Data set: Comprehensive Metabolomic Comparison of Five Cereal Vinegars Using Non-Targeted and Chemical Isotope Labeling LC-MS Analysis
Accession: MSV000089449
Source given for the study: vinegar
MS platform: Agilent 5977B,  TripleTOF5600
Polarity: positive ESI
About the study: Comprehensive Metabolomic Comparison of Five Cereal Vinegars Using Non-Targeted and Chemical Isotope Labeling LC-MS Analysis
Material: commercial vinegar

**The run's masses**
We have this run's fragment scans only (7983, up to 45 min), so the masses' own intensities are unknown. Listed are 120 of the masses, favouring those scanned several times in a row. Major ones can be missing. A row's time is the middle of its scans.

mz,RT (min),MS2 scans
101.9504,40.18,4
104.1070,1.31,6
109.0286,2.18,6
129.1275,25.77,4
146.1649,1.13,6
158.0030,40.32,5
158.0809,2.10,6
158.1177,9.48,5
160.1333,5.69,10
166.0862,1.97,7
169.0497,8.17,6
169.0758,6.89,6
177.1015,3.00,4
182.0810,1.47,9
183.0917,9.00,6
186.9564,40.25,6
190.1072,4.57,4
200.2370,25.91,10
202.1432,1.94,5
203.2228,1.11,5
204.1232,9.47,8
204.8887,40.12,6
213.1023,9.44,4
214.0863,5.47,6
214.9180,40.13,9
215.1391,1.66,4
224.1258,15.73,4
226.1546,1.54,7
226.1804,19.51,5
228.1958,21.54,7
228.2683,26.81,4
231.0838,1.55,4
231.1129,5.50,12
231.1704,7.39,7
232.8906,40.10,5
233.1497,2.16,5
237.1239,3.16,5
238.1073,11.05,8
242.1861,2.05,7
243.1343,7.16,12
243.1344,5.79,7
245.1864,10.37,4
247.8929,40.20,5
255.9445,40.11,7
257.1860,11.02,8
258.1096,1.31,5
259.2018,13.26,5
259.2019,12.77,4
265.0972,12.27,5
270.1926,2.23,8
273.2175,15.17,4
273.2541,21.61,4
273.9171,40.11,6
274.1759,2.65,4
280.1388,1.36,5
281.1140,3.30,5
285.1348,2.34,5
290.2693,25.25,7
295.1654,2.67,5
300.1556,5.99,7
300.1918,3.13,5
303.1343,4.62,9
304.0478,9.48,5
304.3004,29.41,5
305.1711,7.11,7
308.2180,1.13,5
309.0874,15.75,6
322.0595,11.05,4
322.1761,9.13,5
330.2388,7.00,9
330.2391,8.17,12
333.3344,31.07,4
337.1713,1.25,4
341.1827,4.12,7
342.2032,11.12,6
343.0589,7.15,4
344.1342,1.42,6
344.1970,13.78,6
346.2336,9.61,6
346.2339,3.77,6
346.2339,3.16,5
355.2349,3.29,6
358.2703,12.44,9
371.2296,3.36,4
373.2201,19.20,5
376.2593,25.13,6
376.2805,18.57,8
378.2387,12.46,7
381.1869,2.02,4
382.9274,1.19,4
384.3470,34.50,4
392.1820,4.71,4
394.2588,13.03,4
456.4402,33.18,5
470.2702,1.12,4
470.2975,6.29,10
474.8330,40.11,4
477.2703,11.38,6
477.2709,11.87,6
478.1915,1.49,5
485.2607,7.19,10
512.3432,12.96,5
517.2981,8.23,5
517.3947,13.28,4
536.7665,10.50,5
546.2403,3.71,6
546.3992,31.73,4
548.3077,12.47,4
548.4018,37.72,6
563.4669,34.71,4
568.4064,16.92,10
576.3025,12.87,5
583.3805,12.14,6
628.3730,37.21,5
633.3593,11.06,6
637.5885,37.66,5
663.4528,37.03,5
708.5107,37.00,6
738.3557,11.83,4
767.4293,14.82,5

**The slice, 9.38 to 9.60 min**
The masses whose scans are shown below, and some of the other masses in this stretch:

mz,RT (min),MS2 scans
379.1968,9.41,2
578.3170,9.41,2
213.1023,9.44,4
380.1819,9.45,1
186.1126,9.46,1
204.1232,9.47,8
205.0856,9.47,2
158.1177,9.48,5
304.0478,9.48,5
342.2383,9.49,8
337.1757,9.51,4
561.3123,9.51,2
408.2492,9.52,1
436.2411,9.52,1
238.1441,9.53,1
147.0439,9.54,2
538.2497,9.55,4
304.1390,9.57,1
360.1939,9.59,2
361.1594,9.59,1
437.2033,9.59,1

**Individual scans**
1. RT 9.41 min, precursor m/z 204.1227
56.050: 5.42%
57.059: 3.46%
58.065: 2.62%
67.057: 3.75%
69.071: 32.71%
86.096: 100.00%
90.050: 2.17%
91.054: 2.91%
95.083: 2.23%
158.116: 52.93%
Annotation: The ion is C9H18NO4+. Confidence 1.00. Class: Carboxylic acids and derivatives.
Peak assignments:
86.096: C5H12N+ (loss of C4H6O4)
69.071: C5H9+ (loss of C4H9NO4)
56.050: C3H6N+ (loss of C6H12O4)

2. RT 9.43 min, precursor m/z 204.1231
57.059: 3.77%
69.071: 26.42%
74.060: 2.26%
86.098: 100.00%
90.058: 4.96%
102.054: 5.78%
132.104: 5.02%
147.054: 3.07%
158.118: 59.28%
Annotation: The ion is C9H18NO4+. Another ion of the same compound would help confirm this.

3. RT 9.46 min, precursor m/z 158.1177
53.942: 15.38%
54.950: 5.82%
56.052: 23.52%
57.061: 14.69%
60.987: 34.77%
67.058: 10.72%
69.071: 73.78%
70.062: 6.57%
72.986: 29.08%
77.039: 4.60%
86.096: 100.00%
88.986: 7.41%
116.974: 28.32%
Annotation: Tentative composition C8H16NO2+. Possibly formed in the source. Some main peaks are unassigned, so the spectrum may be mixed.

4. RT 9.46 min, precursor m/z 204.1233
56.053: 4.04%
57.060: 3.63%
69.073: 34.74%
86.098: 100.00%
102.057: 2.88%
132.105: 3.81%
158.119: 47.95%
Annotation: The ion is C9H18NO4+. Another ion of the same compound would help confirm this. Some main peaks are unassigned, so the spectrum may be mixed.

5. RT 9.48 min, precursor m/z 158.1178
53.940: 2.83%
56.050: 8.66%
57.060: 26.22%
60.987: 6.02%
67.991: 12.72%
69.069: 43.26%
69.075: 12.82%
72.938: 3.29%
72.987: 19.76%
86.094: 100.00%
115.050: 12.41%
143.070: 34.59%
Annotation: The ion is C8H16NO2+. Possibly formed in the source. Some main peaks are unassigned, so the spectrum may be mixed.

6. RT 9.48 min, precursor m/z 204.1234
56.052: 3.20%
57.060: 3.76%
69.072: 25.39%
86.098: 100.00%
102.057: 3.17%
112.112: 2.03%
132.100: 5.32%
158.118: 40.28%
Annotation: The ion is C9H18NO4+. Confidence 1.00. Class: Carboxylic acids and derivatives.
Peak assignments:
158.118: C8H16NO2+ (loss of CH2O2)
86.098: C5H12N+ (loss of C4H6O4)

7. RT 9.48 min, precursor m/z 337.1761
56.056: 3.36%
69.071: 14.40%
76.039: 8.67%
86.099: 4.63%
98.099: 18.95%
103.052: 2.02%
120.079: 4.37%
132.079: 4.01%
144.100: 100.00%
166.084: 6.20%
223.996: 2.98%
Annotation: Low-mass fragments fit 76.039 C2H6NO2+, 69.071 C5H9+. Formula: undetermined. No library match.

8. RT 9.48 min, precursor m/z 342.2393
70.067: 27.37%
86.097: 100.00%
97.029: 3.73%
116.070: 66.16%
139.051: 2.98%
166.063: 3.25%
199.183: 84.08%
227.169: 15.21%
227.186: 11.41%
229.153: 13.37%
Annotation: [M+H]+ of C17H31N3O4; a weak lead is Ile-Ile-Pro, CCC(C)C(N)C(=O)NC(C(=O)N1CCCC1C(=O)O)C(C)CC or something close to it. Confidence 0.52. Class: Carboxylic acids and derivatives.
Peak assignments:
227.169: C16H21N+•
116.070: C5H10NO2+
86.097: C5H12N+
Structure candidates for C17H31N3O4 [M+H]+, most likely first:
Ile-Ile-Pro, CCC(C)C(N)C(=O)NC(C(=O)N1CCCC1C(=O)O)C(C)CC 0.12
Ile-Leu-Pro, CCC(C)C(N)C(=O)NC(CC(C)C)C(=O)N1CCCC1C(=O)O 0.08
Leu-Ile-Pro, CCC(C)C(NC(=O)C(N)CC(C)C)C(=O)N1CCCC1C(=O)O 0.05
Leu-Leu-Pro, CC(C)CC(N)C(=O)NC(CC(C)C)C(=O)N1CCCC1C(=O)O 0.05
something else 0.70

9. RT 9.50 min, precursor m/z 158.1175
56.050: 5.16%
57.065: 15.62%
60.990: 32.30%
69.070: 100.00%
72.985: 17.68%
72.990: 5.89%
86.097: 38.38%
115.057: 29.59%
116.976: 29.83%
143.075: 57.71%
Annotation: The ion is C8H16NO2+. Possibly formed in the source.

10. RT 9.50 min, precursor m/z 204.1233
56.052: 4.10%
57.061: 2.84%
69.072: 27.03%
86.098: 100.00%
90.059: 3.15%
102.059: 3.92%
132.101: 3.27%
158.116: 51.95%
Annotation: The ion is C9H18NO4+. Another ion of the same compound would help confirm this. Some main peaks are unassigned, so the spectrum may be mixed.

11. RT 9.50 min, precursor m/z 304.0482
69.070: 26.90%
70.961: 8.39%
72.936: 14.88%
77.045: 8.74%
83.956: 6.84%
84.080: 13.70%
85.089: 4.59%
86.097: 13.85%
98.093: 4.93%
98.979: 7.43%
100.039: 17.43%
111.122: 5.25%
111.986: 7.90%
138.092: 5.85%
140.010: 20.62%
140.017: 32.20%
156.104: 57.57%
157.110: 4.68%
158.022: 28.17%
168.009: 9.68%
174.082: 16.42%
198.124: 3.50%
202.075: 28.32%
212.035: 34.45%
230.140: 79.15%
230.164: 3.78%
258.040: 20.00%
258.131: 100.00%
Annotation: Low-mass fragments fit 138.092 C8H12NO+, 100.039 C4H6NO2+, 86.097 C5H12N+, 84.080 C5H10N+, 69.070 C5H9+. Formula: undetermined. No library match.

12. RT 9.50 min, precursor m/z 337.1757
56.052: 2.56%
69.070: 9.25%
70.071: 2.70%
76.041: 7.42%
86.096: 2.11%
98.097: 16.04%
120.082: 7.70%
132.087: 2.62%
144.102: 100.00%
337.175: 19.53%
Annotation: C17H25N2O5+; most likely C17H24N2O5 as [M+H]+. No structure assigned. Confidence 1.00. Class: Carboxylic acids and derivatives.
Peak assignments:
337.175: C17H25N2O5+ (precursor)
144.102: C7H14NO2+ (loss of C10H11NO3)
98.097: C6H12N+
69.070: C5H9+
Structure candidates for C17H24N2O5 [M+H]+, most likely first:
CCC(C)C(NCC(=O)O)C(=O)NC(Cc1ccccc1)C(=O)O (in silico) 0.16
something else 0.84

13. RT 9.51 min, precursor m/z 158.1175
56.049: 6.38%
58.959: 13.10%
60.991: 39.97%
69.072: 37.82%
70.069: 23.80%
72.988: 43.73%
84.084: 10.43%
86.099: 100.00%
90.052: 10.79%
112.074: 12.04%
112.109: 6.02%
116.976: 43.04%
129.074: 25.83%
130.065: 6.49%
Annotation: The ion is C8H16NO2+. Possibly formed in the source. Some main peaks are unassigned, so the spectrum may be mixed.

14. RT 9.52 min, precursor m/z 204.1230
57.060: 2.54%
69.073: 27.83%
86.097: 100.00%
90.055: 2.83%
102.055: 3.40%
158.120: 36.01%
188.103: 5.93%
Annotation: The ion is C9H18NO4+. Another ion of the same compound would help confirm this. Confidence 0.94.
Peak assignments:
86.097: C5H12N+ (loss of C4H6O4)

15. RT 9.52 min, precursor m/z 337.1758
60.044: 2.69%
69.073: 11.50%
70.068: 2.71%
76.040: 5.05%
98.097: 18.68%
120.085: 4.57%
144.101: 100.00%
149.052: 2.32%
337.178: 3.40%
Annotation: Low-mass fragments fit 98.097 C6H12N+, 76.040 C2H6NO2+. Formula: undetermined. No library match.

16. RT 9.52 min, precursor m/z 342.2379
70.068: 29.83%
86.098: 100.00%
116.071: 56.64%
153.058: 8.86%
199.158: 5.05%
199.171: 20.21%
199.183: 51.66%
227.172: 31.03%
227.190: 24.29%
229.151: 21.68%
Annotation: [M+H]+ of C17H31N3O4; a weak lead is Ile-Ile-Pro, CCC(C)C(N)C(=O)NC(C(=O)N1CCCC1C(=O)O)C(C)CC or something close to it. Confidence 0.52. Class: Carboxylic acids and derivatives.
Peak assignments:
116.071: C5H10NO2+
86.098: C5H12N+
Structure candidates for C17H31N3O4 [M+H]+, most likely first:
Ile-Ile-Pro, CCC(C)C(N)C(=O)NC(C(=O)N1CCCC1C(=O)O)C(C)CC 0.13
Ile-Leu-Pro, CCC(C)C(N)C(=O)NC(CC(C)C)C(=O)N1CCCC1C(=O)O 0.08
Leu-Ile-Pro, CCC(C)C(NC(=O)C(N)CC(C)C)C(=O)N1CCCC1C(=O)O 0.05
Leu-Leu-Pro, CC(C)CC(N)C(=O)NC(CC(C)C)C(=O)N1CCCC1C(=O)O 0.05
something else 0.69

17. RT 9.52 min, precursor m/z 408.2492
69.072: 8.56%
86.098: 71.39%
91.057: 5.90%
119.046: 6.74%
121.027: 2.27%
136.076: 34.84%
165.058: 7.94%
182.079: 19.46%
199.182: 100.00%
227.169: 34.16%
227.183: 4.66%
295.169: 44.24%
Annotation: [M+H]+ of C21H33N3O5; a weak lead is Ile-Ile-Tyr, CCC(C)C(N)C(=O)NC(C(=O)NC(Cc1ccc(O)cc1)C(=O)O)C(C)CC or something close to it. Confidence 0.52. Class: Polypeptides.
Peak assignments:
295.169: C20H23O2+
227.169: C16H21N+•
199.182: C11H23N2O+
136.076: C8H10NO+
119.046: C3H7N2O3+
Structure candidates for C21H33N3O5 [M+H]+, most likely first:
Ile-Ile-Tyr, CCC(C)C(N)C(=O)NC(C(=O)NC(Cc1ccc(O)cc1)C(=O)O)C(C)CC 0.07
Ile-Leu-Tyr, CCC(C)C(N)C(=O)NC(CC(C)C)C(=O)NC(Cc1ccc(O)cc1)C(=O)O 0.07
Leu-Leu-Tyr, CC(C)CC(N)C(=O)NC(CC(C)C)C(=O)NC(Cc1ccc(O)cc1)C(=O)O 0.06
Leu-Ile-Tyr, CCC(C)C(NC(=O)C(N)CC(C)C)C(=O)NC(Cc1ccc(O)cc1)C(=O)O 0.06
something else 0.74

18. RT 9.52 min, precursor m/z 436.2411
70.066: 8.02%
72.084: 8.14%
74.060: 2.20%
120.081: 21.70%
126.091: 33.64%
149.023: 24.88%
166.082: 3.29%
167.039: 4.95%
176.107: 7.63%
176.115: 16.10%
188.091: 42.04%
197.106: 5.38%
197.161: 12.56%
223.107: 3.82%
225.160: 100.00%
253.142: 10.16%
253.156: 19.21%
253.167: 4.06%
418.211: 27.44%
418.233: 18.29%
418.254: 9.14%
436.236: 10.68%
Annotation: Precursor loses H2O to 418.233. Low-mass fragments fit 120.081 C8H10N+, 70.066 C4H8N+. Commonly read as 120.081 (phenylalanine immonium), though other structures fit. Tentative formulas, best first: C22H34N3O6+ 0.20; C20H35N3NaO6+ 0.18. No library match.

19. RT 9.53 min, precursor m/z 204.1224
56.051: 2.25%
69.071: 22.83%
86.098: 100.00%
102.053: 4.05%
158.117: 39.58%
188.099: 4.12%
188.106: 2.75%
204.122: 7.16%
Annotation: The ion is C9H18NO4+. Confidence 1.00. Class: Carboxylic acids and derivatives.
Peak assignments:
204.122: C9H18NO4+ (precursor)
158.117: C8H16NO2+ (loss of CH2O2)
86.098: C5H12N+ (loss of C4H6O4)

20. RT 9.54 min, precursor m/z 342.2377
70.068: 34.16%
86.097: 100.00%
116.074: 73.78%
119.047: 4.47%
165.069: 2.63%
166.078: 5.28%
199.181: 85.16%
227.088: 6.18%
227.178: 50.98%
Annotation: [M+H]+ of C17H31N3O4; a weak lead is Ile-Ile-Pro, CCC(C)C(N)C(=O)NC(C(=O)N1CCCC1C(=O)O)C(C)CC or something close to it. Confidence 0.53. Class: Carboxylic acids and derivatives.
Peak assignments:
199.181: C11H23N2O+ (loss of C6H9NO3)
86.097: C5H12N+
Structure candidates for C17H31N3O4 [M+H]+, most likely first:
Ile-Ile-Pro, CCC(C)C(N)C(=O)NC(C(=O)N1CCCC1C(=O)O)C(C)CC 0.13
Ile-Leu-Pro, CCC(C)C(N)C(=O)NC(CC(C)C)C(=O)N1CCCC1C(=O)O 0.08
Leu-Ile-Pro, CCC(C)C(NC(=O)C(N)CC(C)C)C(=O)N1CCCC1C(=O)O 0.05
Leu-Leu-Pro, CC(C)CC(N)C(=O)NC(CC(C)C)C(=O)N1CCCC1C(=O)O 0.05
something else 0.69

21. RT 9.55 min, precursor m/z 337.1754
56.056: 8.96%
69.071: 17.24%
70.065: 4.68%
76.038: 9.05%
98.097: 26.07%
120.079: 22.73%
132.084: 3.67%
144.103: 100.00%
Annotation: C17H25N2O5+; most likely C17H24N2O5 as [M+H]+. No structure assigned. Confidence 0.99. Class: Carboxylic acids and derivatives.
Peak assignments:
144.103: C7H14NO2+ (loss of C10H11NO3)
98.097: C6H12N+
70.065: C4H8N+
Structure candidates for C17H24N2O5 [M+H]+, most likely first:
CCC(C)C(NCC(=O)O)C(=O)NC(Cc1ccccc1)C(=O)O (in silico) 0.16
something else 0.84

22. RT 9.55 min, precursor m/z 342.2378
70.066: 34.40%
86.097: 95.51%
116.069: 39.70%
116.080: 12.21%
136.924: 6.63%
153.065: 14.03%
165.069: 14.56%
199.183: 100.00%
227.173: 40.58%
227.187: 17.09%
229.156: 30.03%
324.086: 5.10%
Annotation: Low-mass fragments fit 86.097 C5H12N+, 70.066 C4H8N+. Commonly read as 86.097 (leucine or isoleucine immonium), 70.066 (proline immonium), though other structures fit. Formula: undetermined. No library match.

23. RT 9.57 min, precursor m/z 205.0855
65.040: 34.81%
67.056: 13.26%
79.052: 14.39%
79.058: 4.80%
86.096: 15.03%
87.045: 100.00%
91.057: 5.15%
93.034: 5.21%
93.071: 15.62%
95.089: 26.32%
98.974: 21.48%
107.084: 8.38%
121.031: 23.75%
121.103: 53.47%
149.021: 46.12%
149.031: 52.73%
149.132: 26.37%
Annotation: Low-mass fragments fit 93.071 C7H9+, 87.045 C4H7O2+, 86.096 C5H12N+, 65.040 C5H5+. Commonly read as 86.096 (leucine or isoleucine immonium), though other structures fit. Formula: undetermined. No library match.

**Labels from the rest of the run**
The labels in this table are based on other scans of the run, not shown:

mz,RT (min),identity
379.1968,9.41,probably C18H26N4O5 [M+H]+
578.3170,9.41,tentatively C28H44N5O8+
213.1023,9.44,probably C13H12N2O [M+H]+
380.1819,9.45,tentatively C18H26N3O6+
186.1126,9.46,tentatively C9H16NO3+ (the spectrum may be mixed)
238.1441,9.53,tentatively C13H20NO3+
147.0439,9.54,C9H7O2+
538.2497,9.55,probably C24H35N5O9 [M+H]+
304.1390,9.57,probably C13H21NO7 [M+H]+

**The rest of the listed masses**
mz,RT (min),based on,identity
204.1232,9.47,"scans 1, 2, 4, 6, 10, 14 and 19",C9H18NO4+
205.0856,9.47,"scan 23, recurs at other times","unlabelled (perhaps background, or a peak's tail)"
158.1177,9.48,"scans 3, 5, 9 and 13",tentatively C8H16NO2+ (the spectrum may be mixed)
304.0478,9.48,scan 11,unlabelled
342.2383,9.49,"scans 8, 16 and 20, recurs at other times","tentatively Ile-Ile-Pro or an isomer, C17H31N3O4 [M+H]+ (perhaps background, or a peak's tail)"
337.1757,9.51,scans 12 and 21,probably C17H24N2O5 [M+H]+
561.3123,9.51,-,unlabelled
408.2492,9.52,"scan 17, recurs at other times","tentatively Ile-Ile-Tyr or an isomer, C21H33N3O5 [M+H]+ (perhaps background, or a peak's tail)"
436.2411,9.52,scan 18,unlabelled
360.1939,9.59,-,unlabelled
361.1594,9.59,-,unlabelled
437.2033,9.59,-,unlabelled